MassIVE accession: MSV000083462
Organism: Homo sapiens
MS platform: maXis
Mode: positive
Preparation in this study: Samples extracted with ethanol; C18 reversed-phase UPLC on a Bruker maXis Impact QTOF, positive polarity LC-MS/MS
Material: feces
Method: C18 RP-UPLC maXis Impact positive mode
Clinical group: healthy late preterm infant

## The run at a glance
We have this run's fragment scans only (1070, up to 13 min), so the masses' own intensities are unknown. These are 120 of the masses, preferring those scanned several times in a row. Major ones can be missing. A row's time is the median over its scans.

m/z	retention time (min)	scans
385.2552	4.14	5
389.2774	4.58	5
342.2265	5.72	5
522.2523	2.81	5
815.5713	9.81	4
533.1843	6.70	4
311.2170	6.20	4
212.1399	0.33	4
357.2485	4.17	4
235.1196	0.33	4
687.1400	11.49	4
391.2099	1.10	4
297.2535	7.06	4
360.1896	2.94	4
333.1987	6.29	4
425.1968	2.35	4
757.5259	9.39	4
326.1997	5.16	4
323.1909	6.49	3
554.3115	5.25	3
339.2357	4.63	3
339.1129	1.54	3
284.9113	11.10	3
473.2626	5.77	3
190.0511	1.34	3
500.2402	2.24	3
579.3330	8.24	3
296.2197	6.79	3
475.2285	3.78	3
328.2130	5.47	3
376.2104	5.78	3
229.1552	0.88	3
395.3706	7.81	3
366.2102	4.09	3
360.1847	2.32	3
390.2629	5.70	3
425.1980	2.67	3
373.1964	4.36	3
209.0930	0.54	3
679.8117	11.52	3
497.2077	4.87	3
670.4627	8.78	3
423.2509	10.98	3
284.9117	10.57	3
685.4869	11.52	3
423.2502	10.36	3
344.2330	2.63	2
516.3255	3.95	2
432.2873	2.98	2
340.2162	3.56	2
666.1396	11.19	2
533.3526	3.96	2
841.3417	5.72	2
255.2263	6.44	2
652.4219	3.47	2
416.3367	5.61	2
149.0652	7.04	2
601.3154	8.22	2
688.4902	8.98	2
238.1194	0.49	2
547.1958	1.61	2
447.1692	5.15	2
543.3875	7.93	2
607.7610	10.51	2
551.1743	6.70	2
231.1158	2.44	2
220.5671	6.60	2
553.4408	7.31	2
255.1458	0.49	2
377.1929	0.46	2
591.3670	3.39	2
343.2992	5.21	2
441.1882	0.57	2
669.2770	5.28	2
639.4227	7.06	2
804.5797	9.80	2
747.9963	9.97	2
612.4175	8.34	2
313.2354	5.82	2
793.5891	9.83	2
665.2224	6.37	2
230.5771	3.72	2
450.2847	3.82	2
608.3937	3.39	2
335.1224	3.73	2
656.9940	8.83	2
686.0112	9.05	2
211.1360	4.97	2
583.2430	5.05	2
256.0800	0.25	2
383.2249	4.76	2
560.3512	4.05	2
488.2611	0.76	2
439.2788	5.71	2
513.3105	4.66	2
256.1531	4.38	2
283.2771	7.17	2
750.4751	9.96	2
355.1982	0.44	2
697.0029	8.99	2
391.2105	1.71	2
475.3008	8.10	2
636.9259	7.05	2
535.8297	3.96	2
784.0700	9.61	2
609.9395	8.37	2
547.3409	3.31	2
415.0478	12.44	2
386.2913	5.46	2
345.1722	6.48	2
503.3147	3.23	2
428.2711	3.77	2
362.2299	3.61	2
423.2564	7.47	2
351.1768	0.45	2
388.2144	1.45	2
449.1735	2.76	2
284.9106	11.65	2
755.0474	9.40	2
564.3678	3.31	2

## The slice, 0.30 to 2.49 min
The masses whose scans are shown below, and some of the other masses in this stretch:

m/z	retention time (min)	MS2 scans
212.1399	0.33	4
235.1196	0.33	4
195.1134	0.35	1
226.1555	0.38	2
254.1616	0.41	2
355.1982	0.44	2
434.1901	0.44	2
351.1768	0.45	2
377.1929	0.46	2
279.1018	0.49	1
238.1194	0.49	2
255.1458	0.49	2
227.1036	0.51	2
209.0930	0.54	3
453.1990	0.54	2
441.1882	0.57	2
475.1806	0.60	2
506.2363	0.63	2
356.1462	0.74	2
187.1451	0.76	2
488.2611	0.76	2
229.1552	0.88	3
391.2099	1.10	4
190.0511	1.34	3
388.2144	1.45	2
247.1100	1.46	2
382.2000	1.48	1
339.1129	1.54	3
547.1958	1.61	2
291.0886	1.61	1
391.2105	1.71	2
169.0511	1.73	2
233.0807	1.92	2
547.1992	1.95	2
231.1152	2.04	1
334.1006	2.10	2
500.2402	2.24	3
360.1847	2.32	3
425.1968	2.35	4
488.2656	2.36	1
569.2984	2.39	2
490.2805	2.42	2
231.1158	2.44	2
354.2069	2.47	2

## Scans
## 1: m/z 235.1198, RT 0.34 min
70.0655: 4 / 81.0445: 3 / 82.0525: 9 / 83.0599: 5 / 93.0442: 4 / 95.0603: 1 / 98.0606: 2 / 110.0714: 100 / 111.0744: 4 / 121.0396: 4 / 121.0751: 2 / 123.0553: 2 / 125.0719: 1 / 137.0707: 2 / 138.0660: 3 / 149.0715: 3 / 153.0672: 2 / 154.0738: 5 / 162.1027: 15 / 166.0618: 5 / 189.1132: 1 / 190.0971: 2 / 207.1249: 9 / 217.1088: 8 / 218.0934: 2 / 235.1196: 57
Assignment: Putatively Cyclo(his-pro) (C11H14N4O2, [M+H]+): O=C1NC(Cc2cnc[nH]2)C(=O)N2CCCC12.
Peaks: m/z 70.0655 C4H8N+; m/z 81.0445 C4H5N2+; m/z 83.0599 C4H7N2+; m/z 93.0442 C5H5N2+; m/z 95.0603 C5H7N2+; m/z 98.0606 C5H8NO+; m/z 110.0714 C5H8N3+; m/z 121.0396 C6H5N2O+; m/z 121.0751 C7H9N2+; m/z 123.0553 C6H7N2O+; m/z 125.0719 C6H9N2O+; m/z 137.0707 C7H9N2O+ loss of C4H6N2O; m/z 138.0660 C6H8N3O+ loss of C5H7NO; m/z 149.0715 C8H9N2O+ loss of C3H6N2O; m/z 162.1027 C9H12N3+ loss of C2H3NO2; m/z 166.0618 C7H8N3O2+ loss of C4H7N; m/z 190.0971 C10H12N3O+ loss of CH3NO; m/z 207.1249 C10H15N4O+ loss of CO; m/z 217.1088 C11H13N4O+ loss of H2O; m/z 235.1196 C11H15N4O2+ precursor

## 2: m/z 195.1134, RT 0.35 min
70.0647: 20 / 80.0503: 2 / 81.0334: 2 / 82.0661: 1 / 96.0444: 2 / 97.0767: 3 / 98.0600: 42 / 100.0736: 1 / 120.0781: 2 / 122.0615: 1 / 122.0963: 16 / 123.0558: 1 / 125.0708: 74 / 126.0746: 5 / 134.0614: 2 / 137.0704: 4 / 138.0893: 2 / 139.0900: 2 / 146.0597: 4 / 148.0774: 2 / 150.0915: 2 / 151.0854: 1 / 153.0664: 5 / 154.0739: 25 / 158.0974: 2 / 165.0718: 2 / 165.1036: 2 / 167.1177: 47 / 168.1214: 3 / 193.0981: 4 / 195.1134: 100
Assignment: Composition C10H15N2O2+; not identified further. Confidence 1.00. Likely class: Carboxylic acids and derivatives.
Peaks: m/z 70.0647 C4H8N+; m/z 97.0767 C5H9N2+ loss of C5H6O2; m/z 98.0600 C5H8NO+ loss of C5H7NO; m/z 122.0963 C8H12N+ loss of C2H3NO2; m/z 125.0708 C6H9N2O+ loss of C4H6O; m/z 137.0704 C7H9N2O+ loss of C3H6O; m/z 146.0597 C9H8NO+; m/z 153.0664 C7H9N2O2+ loss of C3H6; m/z 167.1177 C9H15N2O+ loss of CO; m/z 195.1134 C10H15N2O2+ precursor

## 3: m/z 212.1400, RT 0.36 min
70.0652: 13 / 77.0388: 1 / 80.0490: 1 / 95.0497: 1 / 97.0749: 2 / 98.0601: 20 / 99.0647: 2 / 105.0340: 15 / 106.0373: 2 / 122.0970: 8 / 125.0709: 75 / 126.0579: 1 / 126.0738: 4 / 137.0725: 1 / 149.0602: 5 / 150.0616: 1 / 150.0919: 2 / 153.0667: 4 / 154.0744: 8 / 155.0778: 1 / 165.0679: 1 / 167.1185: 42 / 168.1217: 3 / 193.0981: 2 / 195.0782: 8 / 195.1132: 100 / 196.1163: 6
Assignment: Composition C10H18N3O2+; not identified further. Confidence 0.99. Likely class: Carboxylic acids and derivatives.
Structure candidates, most likely first: NCCCC1NC(=O)C2CCCN2C1=O as [M+H]+: 21%; 3,6-bis(prop-2-enyl)piperazine-2,5-dione, C=CCC1NC(=O)C(CC=C)NC1=O as [M+NH4]+: 6%; C=CCC1NC(=O)C2CCCN2C1=O as [M+NH4]+: 5%; O=C1C2CCCN2C(=O)C2CCCN12 as [M+NH4]+: 3%; other: 65%
Peaks: m/z 70.0652 C4H8N+; m/z 98.0601 C5H8NO+; m/z 105.0340 C7H5O+; m/z 122.0970 C8H12N+ loss of C2H6N2O2; m/z 125.0709 C6H9N2O+ loss of C4H9NO; m/z 153.0667 C7H9N2O2+ loss of C3H9N; m/z 167.1185 C9H15N2O+ loss of CH3NO; m/z 195.1132 C10H15N2O2+ loss of NH3

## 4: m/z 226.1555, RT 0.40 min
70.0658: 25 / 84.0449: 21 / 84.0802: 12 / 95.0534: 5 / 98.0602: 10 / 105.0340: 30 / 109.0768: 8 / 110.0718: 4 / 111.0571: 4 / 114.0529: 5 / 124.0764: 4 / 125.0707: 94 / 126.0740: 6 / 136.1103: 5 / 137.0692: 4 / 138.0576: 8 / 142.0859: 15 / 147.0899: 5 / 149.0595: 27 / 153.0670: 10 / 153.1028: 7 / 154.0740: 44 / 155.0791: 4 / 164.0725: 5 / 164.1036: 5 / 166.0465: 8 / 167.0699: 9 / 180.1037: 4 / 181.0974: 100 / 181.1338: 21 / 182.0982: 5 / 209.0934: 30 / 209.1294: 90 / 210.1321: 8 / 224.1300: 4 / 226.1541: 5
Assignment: Composition C11H20N3O2+; not identified further. Confidence 0.99.
Peaks: m/z 70.0658 C4H8N+; m/z 84.0449 C4H6NO+; m/z 84.0802 C5H10N+; m/z 98.0602 C5H8NO+; m/z 105.0340 C7H5O+; m/z 109.0768 C6H9N2+; m/z 110.0718 C5H8N3+; m/z 125.0707 C6H9N2O+; m/z 142.0859 C7H12NO2+ loss of C4H8N2; m/z 153.0670 C7H9N2O2+ loss of C4H11N; m/z 153.1028 C8H13N2O+ loss of C3H7NO; m/z 180.1037 C10H14NO2+ loss of CH6N2; m/z 181.0974 C9H13N2O2+ loss of C2H7N; m/z 181.1338 C10H17N2O+ loss of CH3NO; m/z 209.1294 C11H17N2O2+ loss of NH3; m/z 226.1541 C11H20N3O2+ precursor

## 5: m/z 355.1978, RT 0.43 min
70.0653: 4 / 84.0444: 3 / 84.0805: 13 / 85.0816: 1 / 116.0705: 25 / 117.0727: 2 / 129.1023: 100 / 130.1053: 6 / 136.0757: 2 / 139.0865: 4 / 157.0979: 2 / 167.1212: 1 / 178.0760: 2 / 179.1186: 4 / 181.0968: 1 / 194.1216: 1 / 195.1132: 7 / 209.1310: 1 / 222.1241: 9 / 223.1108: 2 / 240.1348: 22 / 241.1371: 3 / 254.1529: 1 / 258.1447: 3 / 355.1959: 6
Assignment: C16H27N4O5+; most likely C16H26N4O5 as [M+H]+. No structure assigned. Confidence 0.98.
Structure candidates for C16H26N4O5 [M+H]+, most likely first: NCCCCC(NC(=O)C1CCC(=O)N1)C(=O)N1CCCC1C(=O)O (in silico): 21%; other: 79%
Peaks: m/z 84.0805 C5H10N+; m/z 116.0705 C5H10NO2+; m/z 129.1023 C6H13N2O+; m/z 139.0865 C7H11N2O+; m/z 179.1186 C10H15N2O+; m/z 195.1132 C10H15N2O2+; m/z 222.1241 C11H16N3O2+; m/z 240.1348 C11H18N3O3+; m/z 355.1959 C16H27N4O5+ precursor

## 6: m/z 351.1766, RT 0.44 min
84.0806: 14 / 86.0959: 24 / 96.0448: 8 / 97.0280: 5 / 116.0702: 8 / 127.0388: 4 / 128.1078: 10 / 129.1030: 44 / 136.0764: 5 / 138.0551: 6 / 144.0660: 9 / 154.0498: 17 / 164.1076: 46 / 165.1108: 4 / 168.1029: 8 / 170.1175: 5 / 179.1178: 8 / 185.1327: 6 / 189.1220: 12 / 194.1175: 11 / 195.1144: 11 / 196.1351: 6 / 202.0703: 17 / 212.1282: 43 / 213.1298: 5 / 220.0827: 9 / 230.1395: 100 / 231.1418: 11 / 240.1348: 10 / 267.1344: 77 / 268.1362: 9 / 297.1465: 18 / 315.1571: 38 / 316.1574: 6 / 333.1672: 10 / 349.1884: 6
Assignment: C14H27N2O8+; most likely C14H26N2O8 as [M+H]+. No structure assigned. Confidence 0.98. Likely class: Carboxylic acids and derivatives.
Structure candidates for C14H26N2O8 [M+H]+, most likely first: CC(C)CC(NCC(=O)C(O)C(O)C(O)CO)C(=O)NCC(=O)O (in silico): 10%; CCC(C)C(NCC(=O)C(O)C(O)C(O)CO)C(=O)NCC(=O)O (in silico): 4%; other: 86%
Peaks: m/z 84.0806 C5H10N+; m/z 86.0959 C5H12N+; m/z 96.0448 C5H6NO+; m/z 97.0280 C5H5O2+; m/z 116.0702 C5H10NO2+; m/z 127.0388 C6H7O3+; m/z 128.1078 C7H14NO+; m/z 129.1030 C6H13N2O+; m/z 136.0764 C8H10NO+; m/z 138.0551 C7H8NO2+; m/z 144.0660 C6H10NO3+; m/z 154.0498 C7H8NO3+; m/z 164.1076 C10H14NO+; m/z 168.1029 C9H14NO2+; m/z 170.1175 C9H16NO2+; m/z 179.1178 C10H15N2O+; m/z 189.1220 C8H17N2O3+; m/z 194.1175 C11H16NO2+; m/z 196.1351 C11H18NO2+; m/z 202.0703 C8H12NO5+; m/z 212.1282 C11H18NO3+; m/z 220.0827 C8H14NO6+; m/z 230.1395 C11H20NO4+; m/z 267.1344 C13H19N2O4+; m/z 297.1465 C14H21N2O5+ loss of 3 H2O; m/z 315.1571 C14H23N2O6+ loss of 2 H2O; m/z 333.1672 C14H25N2O7+ loss of H2O

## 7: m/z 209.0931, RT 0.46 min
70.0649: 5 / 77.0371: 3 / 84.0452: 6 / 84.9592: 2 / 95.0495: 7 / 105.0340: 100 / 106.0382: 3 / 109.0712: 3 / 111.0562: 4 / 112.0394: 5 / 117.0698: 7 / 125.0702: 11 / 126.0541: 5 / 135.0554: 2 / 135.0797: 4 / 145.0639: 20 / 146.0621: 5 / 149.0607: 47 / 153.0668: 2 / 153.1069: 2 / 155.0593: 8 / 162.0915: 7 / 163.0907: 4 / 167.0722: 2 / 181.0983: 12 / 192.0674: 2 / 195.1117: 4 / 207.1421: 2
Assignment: Best ion formula, uncertain: C10H13N2O3+. Confidence 0.87.
Peaks: m/z 70.0649 C4H8N+; m/z 84.0452 C4H6NO+; m/z 95.0495 C6H7O+; m/z 105.0340 C7H5O+; m/z 112.0394 C5H6NO2+ loss of C5H7NO; m/z 117.0698 C9H9+ loss of CH4N2O3; m/z 125.0702 C6H9N2O+ loss of C4H4O2; m/z 126.0541 C6H8NO2+ loss of C4H5NO; m/z 135.0797 C9H11O+ loss of CH2N2O2; m/z 146.0621 C9H8NO+ loss of CH5NO2; m/z 149.0607 C9H9O2+ loss of CH4N2O; m/z 155.0593 C10H7N2+ loss of 3 H2O; m/z 181.0983 C9H13N2O2+ loss of CO

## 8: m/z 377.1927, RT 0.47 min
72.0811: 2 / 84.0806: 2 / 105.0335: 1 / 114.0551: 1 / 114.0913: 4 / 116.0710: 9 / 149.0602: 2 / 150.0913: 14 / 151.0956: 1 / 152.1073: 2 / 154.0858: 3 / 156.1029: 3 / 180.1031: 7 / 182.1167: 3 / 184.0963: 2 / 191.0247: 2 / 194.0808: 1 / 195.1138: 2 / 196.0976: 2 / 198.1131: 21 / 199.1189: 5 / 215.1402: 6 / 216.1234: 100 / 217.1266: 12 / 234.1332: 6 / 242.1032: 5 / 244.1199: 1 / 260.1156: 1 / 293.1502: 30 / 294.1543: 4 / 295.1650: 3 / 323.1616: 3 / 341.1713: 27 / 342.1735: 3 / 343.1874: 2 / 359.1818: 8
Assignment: C16H29N2O8+; most likely C16H28N2O8 as [M+H]+. No structure assigned. Confidence 0.99. Likely class: Carboxylic acids and derivatives.
Structure candidates for C16H28N2O8 [M+H]+, most likely first: CC(C)C(NCC(=O)C(O)C(O)C(O)CO)C(=O)N1CCCC1C(=O)O (in silico): 14%; other: 86%
Peaks: m/z 114.0913 C6H12NO+; m/z 116.0710 C5H10NO2+; m/z 150.0913 C9H12NO+; m/z 180.1031 C10H14NO2+; m/z 198.1131 C10H16NO3+; m/z 215.1402 C10H19N2O3+; m/z 216.1234 C10H18NO4+; m/z 234.1332 C10H20NO5+; m/z 242.1032 C11H16NO5+; m/z 293.1502 C15H21N2O4+; m/z 341.1713 C16H25N2O6+ loss of 2 H2O; m/z 359.1818 C16H27N2O7+ loss of H2O

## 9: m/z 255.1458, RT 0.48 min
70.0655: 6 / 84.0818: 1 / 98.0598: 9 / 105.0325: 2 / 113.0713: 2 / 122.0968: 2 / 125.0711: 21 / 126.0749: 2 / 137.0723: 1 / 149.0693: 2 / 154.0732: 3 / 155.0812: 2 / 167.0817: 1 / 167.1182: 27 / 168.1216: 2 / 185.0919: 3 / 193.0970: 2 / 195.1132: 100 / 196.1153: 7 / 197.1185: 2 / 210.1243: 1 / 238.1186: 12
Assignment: Composition C11H19N4O3+; not identified further. Confidence 0.99.
Structure candidates for C11H18N4O3 [M+H]+, most likely first: NC(O)=NCCCC1NC(=O)C2CCCN2C1=O (in silico): 12%; other: 88%
Peaks: m/z 70.0655 C4H8N+; m/z 98.0598 C5H8NO+; m/z 125.0711 C6H9N2O+; m/z 167.1182 C9H15N2O+ loss of C2H4N2O2; m/z 195.1132 C10H15N2O2+ loss of CH4N2O; m/z 238.1186 C11H16N3O3+ loss of NH3

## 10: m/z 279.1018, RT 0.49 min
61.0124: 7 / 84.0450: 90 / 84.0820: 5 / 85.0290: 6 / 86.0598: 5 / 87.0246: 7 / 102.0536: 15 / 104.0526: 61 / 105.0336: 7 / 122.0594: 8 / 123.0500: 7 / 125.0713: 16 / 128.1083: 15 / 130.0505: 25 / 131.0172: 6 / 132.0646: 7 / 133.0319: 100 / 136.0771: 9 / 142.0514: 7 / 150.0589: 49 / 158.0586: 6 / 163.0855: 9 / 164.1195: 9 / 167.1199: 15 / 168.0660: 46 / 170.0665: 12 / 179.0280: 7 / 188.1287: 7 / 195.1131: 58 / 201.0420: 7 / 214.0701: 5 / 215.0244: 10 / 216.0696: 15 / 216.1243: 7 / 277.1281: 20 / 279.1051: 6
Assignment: Tentative: gamma-Glutamylmethionine (C10H18N2O5S, [M+H]+), CSCCC(NC(=O)CCC(N)C(=O)O)C(=O)O, or a close isomer.
Peaks: m/z 61.0124 C2H5S+; m/z 84.0450 C4H6NO+; m/z 85.0290 C4H5O2+; m/z 86.0598 C4H8NO+; m/z 102.0536 C4H8NO2+; m/z 104.0526 C4H10NS+; m/z 122.0594 C7H8NO+; m/z 130.0505 C5H8NO3+; m/z 131.0172 C5H7O2S+; m/z 133.0319 C5H9O2S+; m/z 150.0589 C5H12NO2S+; m/z 168.0660 C8H10NO3+; m/z 216.0696 C9H14NO3S+ loss of CH5NO2

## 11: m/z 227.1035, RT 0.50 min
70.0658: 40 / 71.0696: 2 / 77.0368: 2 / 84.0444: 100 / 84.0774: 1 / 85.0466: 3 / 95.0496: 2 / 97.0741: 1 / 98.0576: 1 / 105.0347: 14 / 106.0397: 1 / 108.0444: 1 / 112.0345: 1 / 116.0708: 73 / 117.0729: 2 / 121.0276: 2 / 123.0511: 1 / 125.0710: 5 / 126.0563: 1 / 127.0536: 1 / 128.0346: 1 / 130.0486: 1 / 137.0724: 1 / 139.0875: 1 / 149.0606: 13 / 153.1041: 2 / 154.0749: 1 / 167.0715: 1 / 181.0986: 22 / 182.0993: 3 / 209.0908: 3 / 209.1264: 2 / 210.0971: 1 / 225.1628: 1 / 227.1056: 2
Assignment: Neutral formula C10H14N2O4 ([M+H]+); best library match PyroGlu-Pro, SMILES C(=O)(O)C1CCCN1C(=O)C1CCC(=O)N1.
Peaks: m/z 70.0658 C4H8N+ pyrrolinium (proline/pyrrolidine immonium); m/z 84.0444 C4H6NO+; m/z 116.0708 C5H10NO2+; m/z 125.0710 C6H9N2O+; m/z 181.0986 C9H13N2O2+ loss of CH2O2; m/z 209.0908 C10H13N2O3+ loss of H2O; m/z 227.1056 C10H15N2O4+ precursor

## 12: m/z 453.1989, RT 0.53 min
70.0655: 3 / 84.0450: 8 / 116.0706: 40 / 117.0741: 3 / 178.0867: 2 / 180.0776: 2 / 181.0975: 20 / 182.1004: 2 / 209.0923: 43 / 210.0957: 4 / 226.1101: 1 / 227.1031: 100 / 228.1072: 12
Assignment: Comes out with scan 11, and the two masses fit one molecule, C10H14N2O4, as [M+H]+ there and [2M+H]+ here. That would make the ion C20H29N4O8+.
Peaks: m/z 84.0450 C4H6NO+; m/z 116.0706 C5H10NO2+; m/z 181.0975 C9H13N2O2+; m/z 209.0923 C10H13N2O3+; m/z 227.1031 C10H15N2O4+

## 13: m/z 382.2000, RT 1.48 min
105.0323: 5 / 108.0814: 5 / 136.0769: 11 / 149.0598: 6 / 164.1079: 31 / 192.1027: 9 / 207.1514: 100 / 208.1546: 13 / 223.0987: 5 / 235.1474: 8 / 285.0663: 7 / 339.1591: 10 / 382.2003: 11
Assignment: Best ion formula, uncertain: C18H28N3O6+. Confidence 0.69.
Peaks: m/z 108.0814 C7H10N+; m/z 136.0769 C8H10NO+; m/z 149.0598 C9H9O2+; m/z 164.1079 C10H14NO+; m/z 192.1027 C11H14NO2+; m/z 207.1514 C12H19N2O+; m/z 223.0987 C12H15O4+; m/z 339.1591 C16H23N2O6+ loss of C2H5N; m/z 382.2003 C18H28N3O6+ precursor

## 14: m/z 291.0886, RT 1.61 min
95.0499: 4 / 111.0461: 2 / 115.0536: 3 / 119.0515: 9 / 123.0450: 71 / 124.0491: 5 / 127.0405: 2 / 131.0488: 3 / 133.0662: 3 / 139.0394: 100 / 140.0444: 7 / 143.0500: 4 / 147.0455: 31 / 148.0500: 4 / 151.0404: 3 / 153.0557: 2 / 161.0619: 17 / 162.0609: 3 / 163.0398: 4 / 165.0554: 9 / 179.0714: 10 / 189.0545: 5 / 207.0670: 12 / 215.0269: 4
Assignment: Putatively epicatechin (C15H14O6, [M+H]+): Oc1cc(O)c2c(c1)OC(c1ccc(O)c(O)c1)C(O)C2 Ambiguous: 3`,4,4`,5,7-Pentahydroxyflavan (Oc1cc(O)c2c(c1)OC(c1ccc(O)c(O)c1)CC2O) fits too.
Peaks: m/z 111.0461 C6H7O2+; m/z 115.0536 C9H7+; m/z 123.0450 C7H7O2+; m/z 127.0405 C6H7O3+; m/z 131.0488 C9H7O+; m/z 133.0662 C9H9O+; m/z 139.0394 C7H7O3+; m/z 143.0500 C10H7O+; m/z 147.0455 C9H7O2+; m/z 151.0404 C8H7O3+; m/z 153.0557 C8H9O3+; m/z 161.0619 C10H9O2+; m/z 163.0398 C9H7O3+; m/z 165.0554 C9H9O3+; m/z 179.0714 C10H11O3+; m/z 189.0545 C11H9O3+; m/z 207.0670 C11H11O4+ loss of C4H4O2

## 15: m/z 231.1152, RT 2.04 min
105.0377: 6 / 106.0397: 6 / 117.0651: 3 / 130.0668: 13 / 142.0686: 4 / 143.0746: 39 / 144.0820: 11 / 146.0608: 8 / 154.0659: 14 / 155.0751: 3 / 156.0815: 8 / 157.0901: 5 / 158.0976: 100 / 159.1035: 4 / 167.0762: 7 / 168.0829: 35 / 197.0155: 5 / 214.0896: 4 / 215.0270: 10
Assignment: [M+H]+ of C13H14N2O2; best candidate, uncertain: Tetrahydroharman-3-carboxylic acid, CC1NC(C(=O)O)Cc2c1[nH]c1ccccc21. A better scan would help confirm this. Confidence 0.55.
Structure candidates for C13H14N2O2 [M+H]+, most likely first: Tetrahydroharman-3-carboxylic acid, CC1NC(C(=O)O)Cc2c1[nH]c1ccccc21: 55%; CC1c2c([nH]c3ccccc23)CNC1C(=O)O: 3%; other: 42%
Peaks: m/z 130.0668 C9H8N+; m/z 144.0820 C10H10N+ loss of C3H5NO2; m/z 146.0608 C9H8NO+ loss of C4H7NO; m/z 154.0659 C11H8N+ loss of C2H7NO2; m/z 156.0815 C11H10N+ loss of C2H5NO2; m/z 158.0976 C11H12N+ loss of C2H3NO2; m/z 168.0829 C12H10N+ loss of CH5NO2

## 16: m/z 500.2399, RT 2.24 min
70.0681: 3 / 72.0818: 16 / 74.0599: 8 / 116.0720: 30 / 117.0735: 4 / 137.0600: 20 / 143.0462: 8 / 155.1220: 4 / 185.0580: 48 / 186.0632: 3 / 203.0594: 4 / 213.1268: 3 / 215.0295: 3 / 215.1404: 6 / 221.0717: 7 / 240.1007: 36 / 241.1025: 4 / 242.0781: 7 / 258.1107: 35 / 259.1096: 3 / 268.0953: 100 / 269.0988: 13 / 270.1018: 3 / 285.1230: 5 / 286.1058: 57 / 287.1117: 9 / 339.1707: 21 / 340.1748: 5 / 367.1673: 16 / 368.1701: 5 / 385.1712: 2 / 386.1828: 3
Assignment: Fragments with one fitting formula: 116.0720 C5H10NO2+, 74.0599 C3H8NO+, 72.0818 C4H10N+. Formula: undetermined. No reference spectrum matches.

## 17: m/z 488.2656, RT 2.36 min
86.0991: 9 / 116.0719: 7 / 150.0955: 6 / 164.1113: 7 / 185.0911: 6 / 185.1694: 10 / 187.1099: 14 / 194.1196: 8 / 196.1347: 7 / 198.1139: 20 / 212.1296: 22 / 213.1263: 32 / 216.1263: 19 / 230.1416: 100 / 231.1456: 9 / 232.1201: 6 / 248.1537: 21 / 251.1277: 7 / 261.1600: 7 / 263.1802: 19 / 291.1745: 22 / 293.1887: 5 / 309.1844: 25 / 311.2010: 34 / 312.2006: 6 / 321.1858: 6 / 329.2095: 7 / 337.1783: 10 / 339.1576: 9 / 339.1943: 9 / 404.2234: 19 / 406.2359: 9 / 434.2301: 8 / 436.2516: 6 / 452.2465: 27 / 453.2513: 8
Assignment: C22H38N3O9+; most likely C22H37N3O9 as [M+H]+. No structure assigned. Confidence 0.82.
Structure candidates for C22H37N3O9 [M+H]+, most likely first: CC(C)CC(NCC(=O)C(O)C(O)C(O)CO)C(=O)N1CCCC1C(=O)N1CCCC1C(=O)O (in silico): 11%; CCC(C)C(NCC(=O)C(O)C(O)C(O)CO)C(=O)N1CCCC1C(=O)N1CCCC1C(=O)O (in silico): 5%; other: 84%
Peaks: m/z 116.0719 C5H10NO2+; m/z 185.0911 C8H13N2O3+; m/z 194.1196 C11H16NO2+; m/z 196.1347 C11H18NO2+; m/z 198.1139 C10H16NO3+; m/z 212.1296 C11H18NO3+; m/z 232.1201 C10H18NO5+; m/z 251.1277 C14H19O4+; m/z 261.1600 C15H21N2O2+; m/z 263.1802 C20H23+; m/z 291.1745 C21H23O+; m/z 311.2010 C21H27O2+; m/z 312.2006 C13H30NO7+; m/z 337.1783 C17H25N2O5+; m/z 339.1943 C17H27N2O5+; m/z 404.2234 C21H30N3O5+; m/z 406.2359 C21H32N3O5+; m/z 434.2301 C22H32N3O6+ loss of 3 H2O

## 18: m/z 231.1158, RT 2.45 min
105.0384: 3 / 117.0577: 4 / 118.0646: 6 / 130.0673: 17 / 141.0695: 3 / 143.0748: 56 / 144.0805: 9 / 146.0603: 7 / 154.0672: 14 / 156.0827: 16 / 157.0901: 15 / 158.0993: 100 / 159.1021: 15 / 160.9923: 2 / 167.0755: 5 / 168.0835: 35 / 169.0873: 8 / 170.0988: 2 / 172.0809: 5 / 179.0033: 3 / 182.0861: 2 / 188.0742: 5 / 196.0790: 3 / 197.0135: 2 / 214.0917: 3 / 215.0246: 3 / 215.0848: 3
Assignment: Composition C13H15N2O2+; not identified further. Some main peaks are unassigned, so the spectrum may be mixed.

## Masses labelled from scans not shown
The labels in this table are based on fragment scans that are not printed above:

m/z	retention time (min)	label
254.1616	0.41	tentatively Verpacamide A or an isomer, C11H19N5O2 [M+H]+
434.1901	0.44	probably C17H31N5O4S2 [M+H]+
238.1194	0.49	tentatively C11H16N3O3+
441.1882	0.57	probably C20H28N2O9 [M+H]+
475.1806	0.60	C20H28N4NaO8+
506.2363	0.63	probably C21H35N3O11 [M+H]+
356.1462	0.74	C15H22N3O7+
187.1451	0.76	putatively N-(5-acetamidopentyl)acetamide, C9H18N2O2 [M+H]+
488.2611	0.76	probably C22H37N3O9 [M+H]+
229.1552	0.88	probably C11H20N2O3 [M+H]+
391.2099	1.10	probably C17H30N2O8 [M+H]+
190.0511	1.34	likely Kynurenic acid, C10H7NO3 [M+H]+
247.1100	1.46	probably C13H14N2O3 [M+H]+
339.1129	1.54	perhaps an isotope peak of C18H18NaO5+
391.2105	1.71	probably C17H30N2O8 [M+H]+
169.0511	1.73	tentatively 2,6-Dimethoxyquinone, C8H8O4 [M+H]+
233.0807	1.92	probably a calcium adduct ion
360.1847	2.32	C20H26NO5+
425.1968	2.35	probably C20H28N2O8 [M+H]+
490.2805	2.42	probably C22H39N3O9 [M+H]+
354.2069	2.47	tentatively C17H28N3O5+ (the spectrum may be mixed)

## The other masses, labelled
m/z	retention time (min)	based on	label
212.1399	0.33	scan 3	C10H18N3O2+
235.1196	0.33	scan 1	putatively Cyclo(his-pro), C11H14N4O2 [M+H]+
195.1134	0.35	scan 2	C10H15N2O2+
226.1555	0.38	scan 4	C11H20N3O2+
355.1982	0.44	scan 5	probably C16H26N4O5 [M+H]+
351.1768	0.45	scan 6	probably C14H26N2O8 [M+H]+
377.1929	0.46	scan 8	probably C16H28N2O8 [M+H]+
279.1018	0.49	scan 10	tentatively gamma-Glutamylmethionine or an isomer, C10H18N2O5S [M+H]+
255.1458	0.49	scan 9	C11H19N4O3+
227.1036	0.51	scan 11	putatively PyroGlu-Pro, C10H14N2O4 [M+H]+
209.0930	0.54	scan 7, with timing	probably [M+H-H2O]+ of the molecule that gives 227.1036 (putatively PyroGlu-Pro)
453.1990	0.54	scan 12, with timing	probably [2M+H]+ of the molecule that gives 227.1036 (putatively PyroGlu-Pro)
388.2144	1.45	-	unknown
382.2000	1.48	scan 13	tentatively C18H28N3O6+
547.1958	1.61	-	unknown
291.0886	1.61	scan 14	putatively epicatechin or an isomer, C15H14O6 [M+H]+
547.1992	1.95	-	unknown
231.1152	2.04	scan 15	tentatively Tetrahydroharman-3-carboxylic acid, C13H14N2O2 [M+H]+
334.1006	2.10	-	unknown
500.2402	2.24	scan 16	unknown
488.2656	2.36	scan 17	probably C22H37N3O9 [M+H]+
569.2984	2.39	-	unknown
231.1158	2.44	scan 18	probably C13H15N2O2+ (the spectrum may be mixed)

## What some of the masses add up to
- At 0.51 min, 3 masses probably come from one molecule, putatively PyroGlu-Pro (C10H14N2O4): 227.1036 [M+H]+, 209.0930 [M+H-H2O]+ and 453.1990 [2M+H]+.